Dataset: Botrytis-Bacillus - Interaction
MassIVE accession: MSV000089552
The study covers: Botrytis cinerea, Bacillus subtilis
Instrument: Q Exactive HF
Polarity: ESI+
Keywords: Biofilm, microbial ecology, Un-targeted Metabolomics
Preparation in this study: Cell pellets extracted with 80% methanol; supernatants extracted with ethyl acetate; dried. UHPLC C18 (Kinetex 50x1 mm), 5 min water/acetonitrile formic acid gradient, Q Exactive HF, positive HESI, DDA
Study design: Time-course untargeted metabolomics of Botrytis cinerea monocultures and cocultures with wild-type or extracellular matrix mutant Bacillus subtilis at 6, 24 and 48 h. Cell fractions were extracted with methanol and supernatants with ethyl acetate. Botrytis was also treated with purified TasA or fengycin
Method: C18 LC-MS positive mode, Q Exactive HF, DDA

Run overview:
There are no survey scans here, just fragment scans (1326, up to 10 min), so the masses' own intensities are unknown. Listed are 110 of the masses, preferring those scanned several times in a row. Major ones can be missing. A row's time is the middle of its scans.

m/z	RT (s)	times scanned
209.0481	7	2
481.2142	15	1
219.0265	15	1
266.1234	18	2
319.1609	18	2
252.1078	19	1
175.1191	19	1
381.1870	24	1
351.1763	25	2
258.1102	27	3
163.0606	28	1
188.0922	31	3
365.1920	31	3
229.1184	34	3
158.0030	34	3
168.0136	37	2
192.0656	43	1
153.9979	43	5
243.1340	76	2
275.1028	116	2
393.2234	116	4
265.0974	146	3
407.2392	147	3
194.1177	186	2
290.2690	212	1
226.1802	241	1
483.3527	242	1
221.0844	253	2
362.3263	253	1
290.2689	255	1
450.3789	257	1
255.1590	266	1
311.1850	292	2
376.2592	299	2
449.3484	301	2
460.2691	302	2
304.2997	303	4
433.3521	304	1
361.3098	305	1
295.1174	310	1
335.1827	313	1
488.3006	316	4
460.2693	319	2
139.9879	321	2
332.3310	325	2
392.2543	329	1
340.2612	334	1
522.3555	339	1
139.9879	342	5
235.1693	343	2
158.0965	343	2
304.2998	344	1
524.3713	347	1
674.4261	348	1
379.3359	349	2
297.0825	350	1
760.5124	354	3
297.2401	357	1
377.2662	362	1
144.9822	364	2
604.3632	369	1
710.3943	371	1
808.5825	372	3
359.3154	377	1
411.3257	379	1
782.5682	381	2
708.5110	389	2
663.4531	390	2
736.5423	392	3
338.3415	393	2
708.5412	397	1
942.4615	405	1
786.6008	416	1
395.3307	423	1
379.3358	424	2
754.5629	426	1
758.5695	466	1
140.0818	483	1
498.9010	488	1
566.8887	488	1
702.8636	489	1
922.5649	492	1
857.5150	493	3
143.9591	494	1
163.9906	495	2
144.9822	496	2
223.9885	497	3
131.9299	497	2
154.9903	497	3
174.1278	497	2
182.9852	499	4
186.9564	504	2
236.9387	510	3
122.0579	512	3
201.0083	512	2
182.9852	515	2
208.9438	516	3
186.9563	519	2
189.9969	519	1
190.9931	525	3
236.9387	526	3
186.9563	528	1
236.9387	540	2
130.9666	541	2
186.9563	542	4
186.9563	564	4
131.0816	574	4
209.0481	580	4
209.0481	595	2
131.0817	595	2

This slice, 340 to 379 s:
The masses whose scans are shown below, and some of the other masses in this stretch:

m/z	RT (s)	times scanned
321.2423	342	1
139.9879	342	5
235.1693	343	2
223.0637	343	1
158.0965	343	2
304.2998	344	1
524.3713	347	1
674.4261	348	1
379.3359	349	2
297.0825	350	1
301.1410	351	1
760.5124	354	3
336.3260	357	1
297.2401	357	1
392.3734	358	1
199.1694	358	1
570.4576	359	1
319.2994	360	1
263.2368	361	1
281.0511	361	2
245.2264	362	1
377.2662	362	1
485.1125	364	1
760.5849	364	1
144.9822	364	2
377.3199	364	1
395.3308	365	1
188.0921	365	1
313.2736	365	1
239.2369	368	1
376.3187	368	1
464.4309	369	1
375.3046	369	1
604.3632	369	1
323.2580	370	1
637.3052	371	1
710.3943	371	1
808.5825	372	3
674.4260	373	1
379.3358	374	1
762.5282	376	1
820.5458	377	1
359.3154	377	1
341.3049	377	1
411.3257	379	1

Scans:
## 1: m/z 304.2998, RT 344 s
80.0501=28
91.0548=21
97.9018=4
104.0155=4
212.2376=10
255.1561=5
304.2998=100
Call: [M]+ of C21H38N; a weak lead is Benzododecinium, CCCCCCCCCCCC[N+](C)(C)Cc1ccccc1 or something close to it.
Assigned peaks:
m/z 80.0501 C5H6N+
m/z 91.0548 C7H7+
m/z 212.2376 C14H30N+ (C7H8 lost)
m/z 304.2998 C21H38N+ (precursor)

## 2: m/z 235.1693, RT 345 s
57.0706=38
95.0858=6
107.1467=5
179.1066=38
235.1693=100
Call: [M+H]+ of C15H22O2, probably 3,5-Ditert-butyl-4-hydroxybenzaldehyde, CC(C)(C)c1cc(C=O)cc(C(C)(C)C)c1O.
Candidates for C15H22O2 [M+H]+, with the chance of each:
3,5-Ditert-butyl-4-hydroxybenzaldehyde, CC(C)(C)c1cc(C=O)cc(C(C)(C)C)c1O (0.88)
3,5-Di-tert-butylsalicylaldehyde, CC(C)(C)c1cc(C=O)c(O)c(C(C)(C)C)c1 (0.06)
something else (0.06)
Assigned peaks:
m/z 57.0706 C4H9+ (*C(C)(C)C)
m/z 95.0858 C7H11+ (C8H12O2 lost)
m/z 179.1066 C11H15O2+ (*c1cc(C=O)cc(C(C)(C)C)c1O)
m/z 235.1693 C15H23O2+ (precursor)

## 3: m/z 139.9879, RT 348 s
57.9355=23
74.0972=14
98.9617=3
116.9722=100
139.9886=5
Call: Likely inorganic or metal-containing ion. A better scan would help confirm this.

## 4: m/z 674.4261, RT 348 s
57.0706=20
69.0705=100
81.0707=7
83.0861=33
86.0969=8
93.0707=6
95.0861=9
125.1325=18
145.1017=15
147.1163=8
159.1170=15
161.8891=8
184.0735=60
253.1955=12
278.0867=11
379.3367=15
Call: Small ions: 159.1170 C12H15+, 145.1017 C11H13+, 125.1325 C9H17+, 95.0861 C7H11+, 86.0969 C5H12N+, 83.0861 C6H11+.

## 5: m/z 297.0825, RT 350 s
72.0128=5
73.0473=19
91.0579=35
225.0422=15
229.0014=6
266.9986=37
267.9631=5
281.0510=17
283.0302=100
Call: Reads as iron adduct ion (FeC10H25O4S+).

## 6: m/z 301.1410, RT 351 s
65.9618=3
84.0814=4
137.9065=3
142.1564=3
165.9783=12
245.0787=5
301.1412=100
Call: Neutral losses: C4H8 to 245.0787. Small ions: 84.0814 C5H10N+. Often a marker: 84.0814 (lysine or pipecolate immonium); isomers are possible.

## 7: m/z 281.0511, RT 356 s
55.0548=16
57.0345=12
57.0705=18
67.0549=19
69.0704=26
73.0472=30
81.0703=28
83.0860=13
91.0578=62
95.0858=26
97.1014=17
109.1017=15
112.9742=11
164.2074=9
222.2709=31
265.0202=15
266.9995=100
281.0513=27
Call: Likely siloxane background ion. A better scan would help confirm this.

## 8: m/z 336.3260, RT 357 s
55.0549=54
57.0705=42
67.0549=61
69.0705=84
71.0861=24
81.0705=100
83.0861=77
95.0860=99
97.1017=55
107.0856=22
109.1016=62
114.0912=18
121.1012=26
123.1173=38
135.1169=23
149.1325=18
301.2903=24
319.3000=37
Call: Tentatively the lipid FA 22:2 amide (C22H41NO, [M+H]+).
Assigned peaks:
m/z 55.0549 C4H7+
m/z 57.0705 C4H9+
m/z 67.0549 C5H7+
m/z 69.0705 C5H9+
m/z 71.0861 C5H11+
m/z 81.0705 C6H9+
m/z 83.0861 C6H11+
m/z 95.0860 C7H11+
m/z 97.1017 C7H13+
m/z 107.0856 C8H11+
m/z 109.1016 C8H13+
m/z 114.0912 C6H12NO+
m/z 121.1012 C9H13+
m/z 123.1173 C9H15+
m/z 135.1169 C10H15+
m/z 149.1325 C11H17+ (C11H25NO lost)
m/z 301.2903 C22H37+ (H2O + NH3 lost)
m/z 319.3000 C22H39O+ (NH3 lost)

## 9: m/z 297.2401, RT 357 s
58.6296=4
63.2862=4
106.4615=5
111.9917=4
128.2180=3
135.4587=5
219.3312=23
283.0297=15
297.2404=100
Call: Likely siloxane background ion. A better scan would help confirm this.

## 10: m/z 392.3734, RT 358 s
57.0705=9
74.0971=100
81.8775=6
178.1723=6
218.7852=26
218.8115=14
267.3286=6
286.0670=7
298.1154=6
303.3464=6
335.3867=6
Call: Ion formula probably C22H50NO4+. A better scan would help confirm this.
Assigned peaks:
m/z 57.0705 C4H9+
m/z 74.0971 C4H12N+

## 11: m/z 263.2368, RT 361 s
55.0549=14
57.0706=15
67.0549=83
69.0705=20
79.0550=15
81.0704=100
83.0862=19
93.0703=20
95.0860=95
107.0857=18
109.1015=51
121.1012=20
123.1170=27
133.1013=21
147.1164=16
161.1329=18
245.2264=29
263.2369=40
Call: The ion is C18H31O+. Likely class: Fatty Acyls.
Assigned peaks:
m/z 55.0549 C4H7+
m/z 57.0706 C4H9+
m/z 67.0549 C5H7+ (C13H24O lost)
m/z 69.0705 C5H9+ (C13H22O lost)
m/z 79.0550 C6H7+ (C12H24O lost)
m/z 81.0704 C6H9+ (C12H22O lost)
m/z 83.0862 C6H11+ (C12H20O lost)
m/z 93.0703 C7H9+ (C11H22O lost)
m/z 95.0860 C7H11+ (C11H20O lost)
m/z 107.0857 C8H11+ (C10H20O lost)
m/z 109.1015 C8H13+ (C10H18O lost)
m/z 121.1012 C9H13+ (C9H18O lost)
m/z 123.1170 C9H15+ (C9H16O lost)
m/z 133.1013 C10H13+ (C8H18O lost)
m/z 147.1164 C11H15+ (C7H16O lost)
m/z 161.1329 C12H17+ (C6H14O lost)
m/z 245.2264 C18H29+ (H2O lost)
m/z 263.2369 C18H31O+ (precursor)

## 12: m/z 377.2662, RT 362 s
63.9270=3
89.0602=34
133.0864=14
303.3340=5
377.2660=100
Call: Ion formula probably C21H38NaO4+.

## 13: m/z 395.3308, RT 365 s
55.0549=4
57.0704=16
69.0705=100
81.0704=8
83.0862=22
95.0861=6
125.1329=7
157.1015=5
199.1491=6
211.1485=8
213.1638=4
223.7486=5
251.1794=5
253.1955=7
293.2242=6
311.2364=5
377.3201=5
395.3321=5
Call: C28H43O+; most likely C28H42O as [M+H]+. No structure assigned. Likely class: Steroids and steroid derivatives.
Candidates, with the chance of each:
CC(C)C(C)C=CC(C)C1CC=C2C3=C(CCC21C)C1(C)CCC(O)CC1=CC3 as [M+H]+ (0.29)
Cerevisterol, CC(C)C(C)C=CC(C)C1CCC2C3=CC(O)C4(O)CC(O)CCC4(C)C3CCC21C as [M+H-2H2O]+ (0.14)
something else (0.57)
Assigned peaks:
m/z 55.0549 C4H7+
m/z 57.0704 C4H9+
m/z 69.0705 C5H9+
m/z 81.0704 C6H9+
m/z 83.0862 C6H11+
m/z 95.0861 C7H11+
m/z 125.1329 C9H17+
m/z 157.1015 C12H13+
m/z 199.1491 C15H19+ (C13H24O lost)
m/z 211.1485 C16H19+ (C12H24O lost)
m/z 251.1794 C19H23+ (C9H20O lost)
m/z 253.1955 C19H25+ (C9H18O lost)
m/z 377.3201 C28H41+ (H2O lost)
m/z 395.3321 C28H43O+ (precursor)

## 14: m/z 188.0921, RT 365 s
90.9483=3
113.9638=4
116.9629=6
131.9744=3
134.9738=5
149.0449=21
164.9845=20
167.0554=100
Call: Likely siloxane background ion.

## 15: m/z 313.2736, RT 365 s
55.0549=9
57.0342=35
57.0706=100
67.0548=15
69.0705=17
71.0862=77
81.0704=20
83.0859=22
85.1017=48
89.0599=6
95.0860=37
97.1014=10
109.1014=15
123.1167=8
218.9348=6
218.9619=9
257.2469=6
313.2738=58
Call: Likely the lipid MG 16:0 (C19H38O4, [M+H-H2O]+).
Assigned peaks:
m/z 55.0549 C4H7+
m/z 57.0342 C3H5O+
m/z 57.0706 C4H9+
m/z 67.0548 C5H7+
m/z 69.0705 C5H9+
m/z 71.0862 C5H11+
m/z 81.0704 C6H9+
m/z 83.0859 C6H11+
m/z 85.1017 C6H13+
m/z 95.0860 C7H11+
m/z 97.1014 C7H13+
m/z 109.1014 C8H13+
m/z 123.1167 C9H15+ (C10H22O3 lost)
m/z 313.2738 C19H37O3+ (precursor)

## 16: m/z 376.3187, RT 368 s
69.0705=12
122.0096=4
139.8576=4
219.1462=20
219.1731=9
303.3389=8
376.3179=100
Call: The ion is C22H43NNaO2+. This ion alone may not settle the call.

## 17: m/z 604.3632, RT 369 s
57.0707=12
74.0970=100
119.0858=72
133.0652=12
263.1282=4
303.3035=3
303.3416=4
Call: Formula candidates: C37H50NO6+, score 0.55. The first would be C37H49NO6 as [M+H]+. Under C37H50NO6+: peaks explained: 263.1282 C15H19O4+, 133.0652 C9H9O+, 119.0858 C9H11+, 74.0970 C4H12N+, 57.0707 C4H9+.

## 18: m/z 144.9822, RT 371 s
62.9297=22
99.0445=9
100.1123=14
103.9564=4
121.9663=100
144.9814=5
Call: Likely inorganic or metal-containing ion.

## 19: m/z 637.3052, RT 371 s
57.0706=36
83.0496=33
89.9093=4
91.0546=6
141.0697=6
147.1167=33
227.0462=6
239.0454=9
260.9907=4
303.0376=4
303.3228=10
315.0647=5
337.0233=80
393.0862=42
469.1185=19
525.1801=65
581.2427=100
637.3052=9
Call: Tentatively CC(C)(C)c1ccc(OP2(=O)OCC3(CO2)COP(=O)(Oc2ccc(C(C)(C)C)cc2C(C)(C)C)OC3)c(C(C)(C)C)c1 (C33H50O8P2, [M+H]+). Likely class: Organic phosphoric acids and derivatives.
Candidates for C33H50O8P2 [M+H]+, with the chance of each:
CC(C)(C)c1ccc(OP2(=O)OCC3(CO2)COP(=O)(Oc2ccc(C(C)(C)C)cc2C(C)(C)C)OC3)c(C(C)(C)C)c1 (0.65)
something else (0.35)
Assigned peaks:
m/z 57.0706 C4H9+
m/z 83.0496 C5H7O+
m/z 91.0546 C7H7+
m/z 141.0697 C11H9+
m/z 147.1167 C11H15+
m/z 239.0454 C4H17O7P2+
m/z 393.0862 C15H23O8P2+
m/z 469.1185 C21H27O8P2+ (C12H24 lost)
m/z 525.1801 C25H35O8P2+ (C8H16 lost)
m/z 581.2427 C29H43O8P2+ (C4H8 lost)
m/z 637.3052 C33H51O8P2+ (precursor)

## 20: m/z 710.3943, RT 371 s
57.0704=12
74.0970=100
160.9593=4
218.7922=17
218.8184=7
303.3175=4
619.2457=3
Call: Small ions: 74.0970 C4H12N+, 57.0704 C4H9+. Formula candidates: C33H60NO15+, score 0.09.

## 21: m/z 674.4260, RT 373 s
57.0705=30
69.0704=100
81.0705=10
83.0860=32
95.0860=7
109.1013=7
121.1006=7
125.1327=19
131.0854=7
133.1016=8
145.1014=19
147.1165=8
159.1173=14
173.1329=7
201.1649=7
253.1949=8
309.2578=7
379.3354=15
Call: Small ions: 173.1329 C13H17+, 159.1173 C12H15+, 145.1014 C11H13+, 133.1016 C10H13+, 131.0854 C10H11+, 125.1327 C9H17+, 109.1013 C8H13+, 95.0860 C7H11+, 83.0860 C6H11+, 81.0705 C6H9+, 69.0704 C5H9+.

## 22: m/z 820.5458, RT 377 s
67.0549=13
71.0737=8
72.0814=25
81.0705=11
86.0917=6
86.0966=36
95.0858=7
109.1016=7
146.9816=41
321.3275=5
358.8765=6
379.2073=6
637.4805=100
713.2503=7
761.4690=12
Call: Ion formula probably C44H80NNaO9P+.
Assigned peaks:
m/z 67.0549 C5H7+
m/z 72.0814 C4H10N+
m/z 81.0705 C6H9+
m/z 86.0966 C5H12N+
m/z 95.0858 C7H11+
m/z 109.1016 C8H13+
m/z 146.9816 C2H5NaO4P+
m/z 379.2073 C28H27O+

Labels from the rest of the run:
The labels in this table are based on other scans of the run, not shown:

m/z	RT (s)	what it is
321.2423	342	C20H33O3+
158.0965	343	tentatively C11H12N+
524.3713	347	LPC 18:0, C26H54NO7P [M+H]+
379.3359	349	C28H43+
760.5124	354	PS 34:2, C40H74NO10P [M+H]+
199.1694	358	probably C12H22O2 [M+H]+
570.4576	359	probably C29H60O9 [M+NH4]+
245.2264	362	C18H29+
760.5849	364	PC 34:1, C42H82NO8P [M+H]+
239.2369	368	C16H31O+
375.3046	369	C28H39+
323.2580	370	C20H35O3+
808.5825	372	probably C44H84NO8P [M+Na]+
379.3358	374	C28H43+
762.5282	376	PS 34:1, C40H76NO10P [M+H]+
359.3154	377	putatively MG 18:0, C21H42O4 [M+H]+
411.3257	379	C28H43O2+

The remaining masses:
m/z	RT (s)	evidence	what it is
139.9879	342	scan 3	probably an inorganic or metal-containing ion
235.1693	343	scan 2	likely 3,5-Ditert-butyl-4-hydroxybenzaldehyde, C15H22O2 [M+H]+, usually a lab contaminant
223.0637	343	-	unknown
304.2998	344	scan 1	tentatively Benzododecinium or an isomer, C21H38N [M]+, usually a lab contaminant
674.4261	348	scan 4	unknown
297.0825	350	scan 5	probably an iron adduct ion
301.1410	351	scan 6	unknown
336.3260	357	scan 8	tentatively FA 22:2 amide, C22H41NO [M+H]+, usually a lab contaminant
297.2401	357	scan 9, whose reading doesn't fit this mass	unknown
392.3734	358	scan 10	tentatively C22H50NO4+
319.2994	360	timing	probably [M+H-NH3]+ of the molecule that gives 336.3260 (tentatively FA 22:2 amide), usually a lab contaminant
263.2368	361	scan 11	C18H31O+
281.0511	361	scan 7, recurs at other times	probably a siloxane background ion (perhaps background, or a peak's tail)
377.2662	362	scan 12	tentatively C21H38NaO4+
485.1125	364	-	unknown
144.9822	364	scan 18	probably an inorganic or metal-containing ion
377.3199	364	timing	probably [M+H-H2O]+ of the molecule that gives 395.3308 (C28H42O)
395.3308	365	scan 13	probably C28H42O [M+H]+
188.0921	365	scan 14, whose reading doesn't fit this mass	unknown
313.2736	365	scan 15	likely MG 16:0, C19H38O4 [M+H-H2O]+
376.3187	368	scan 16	probably C22H43NNaO2+
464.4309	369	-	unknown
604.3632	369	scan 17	unknown
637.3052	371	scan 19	tentatively CC(C)(C)c1ccc(OP2(=O)OCC3(CO2)COP(=O)(Oc2ccc(C(C)(C)C)cc2C(C)(C)C)OC3)c(C(C)(C)C)c1, C33H50O8P2 [M+H]+, usually a lab contaminant
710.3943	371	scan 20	unknown
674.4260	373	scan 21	unknown
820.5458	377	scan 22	tentatively C44H80NNaO9P+
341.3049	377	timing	probably [M+H-H2O]+ of the molecule that gives 359.3154 (putatively MG 18:0)

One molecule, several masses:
- At 357 s, 2 masses probably come from one molecule, tentatively FA 22:2 amide (C22H41NO), usually a lab contaminant: 336.3260 [M+H]+ and 319.2994 [M+H-NH3]+.
- At 365 s, 2 masses probably come from one molecule, C28H42O: 395.3308 [M+H]+ and 377.3199 [M+H-H2O]+.
- At 377 s, 2 masses probably come from one molecule, putatively MG 18:0 (C21H42O4): 359.3154 [M+H]+ and 341.3049 [M+H-H2O]+.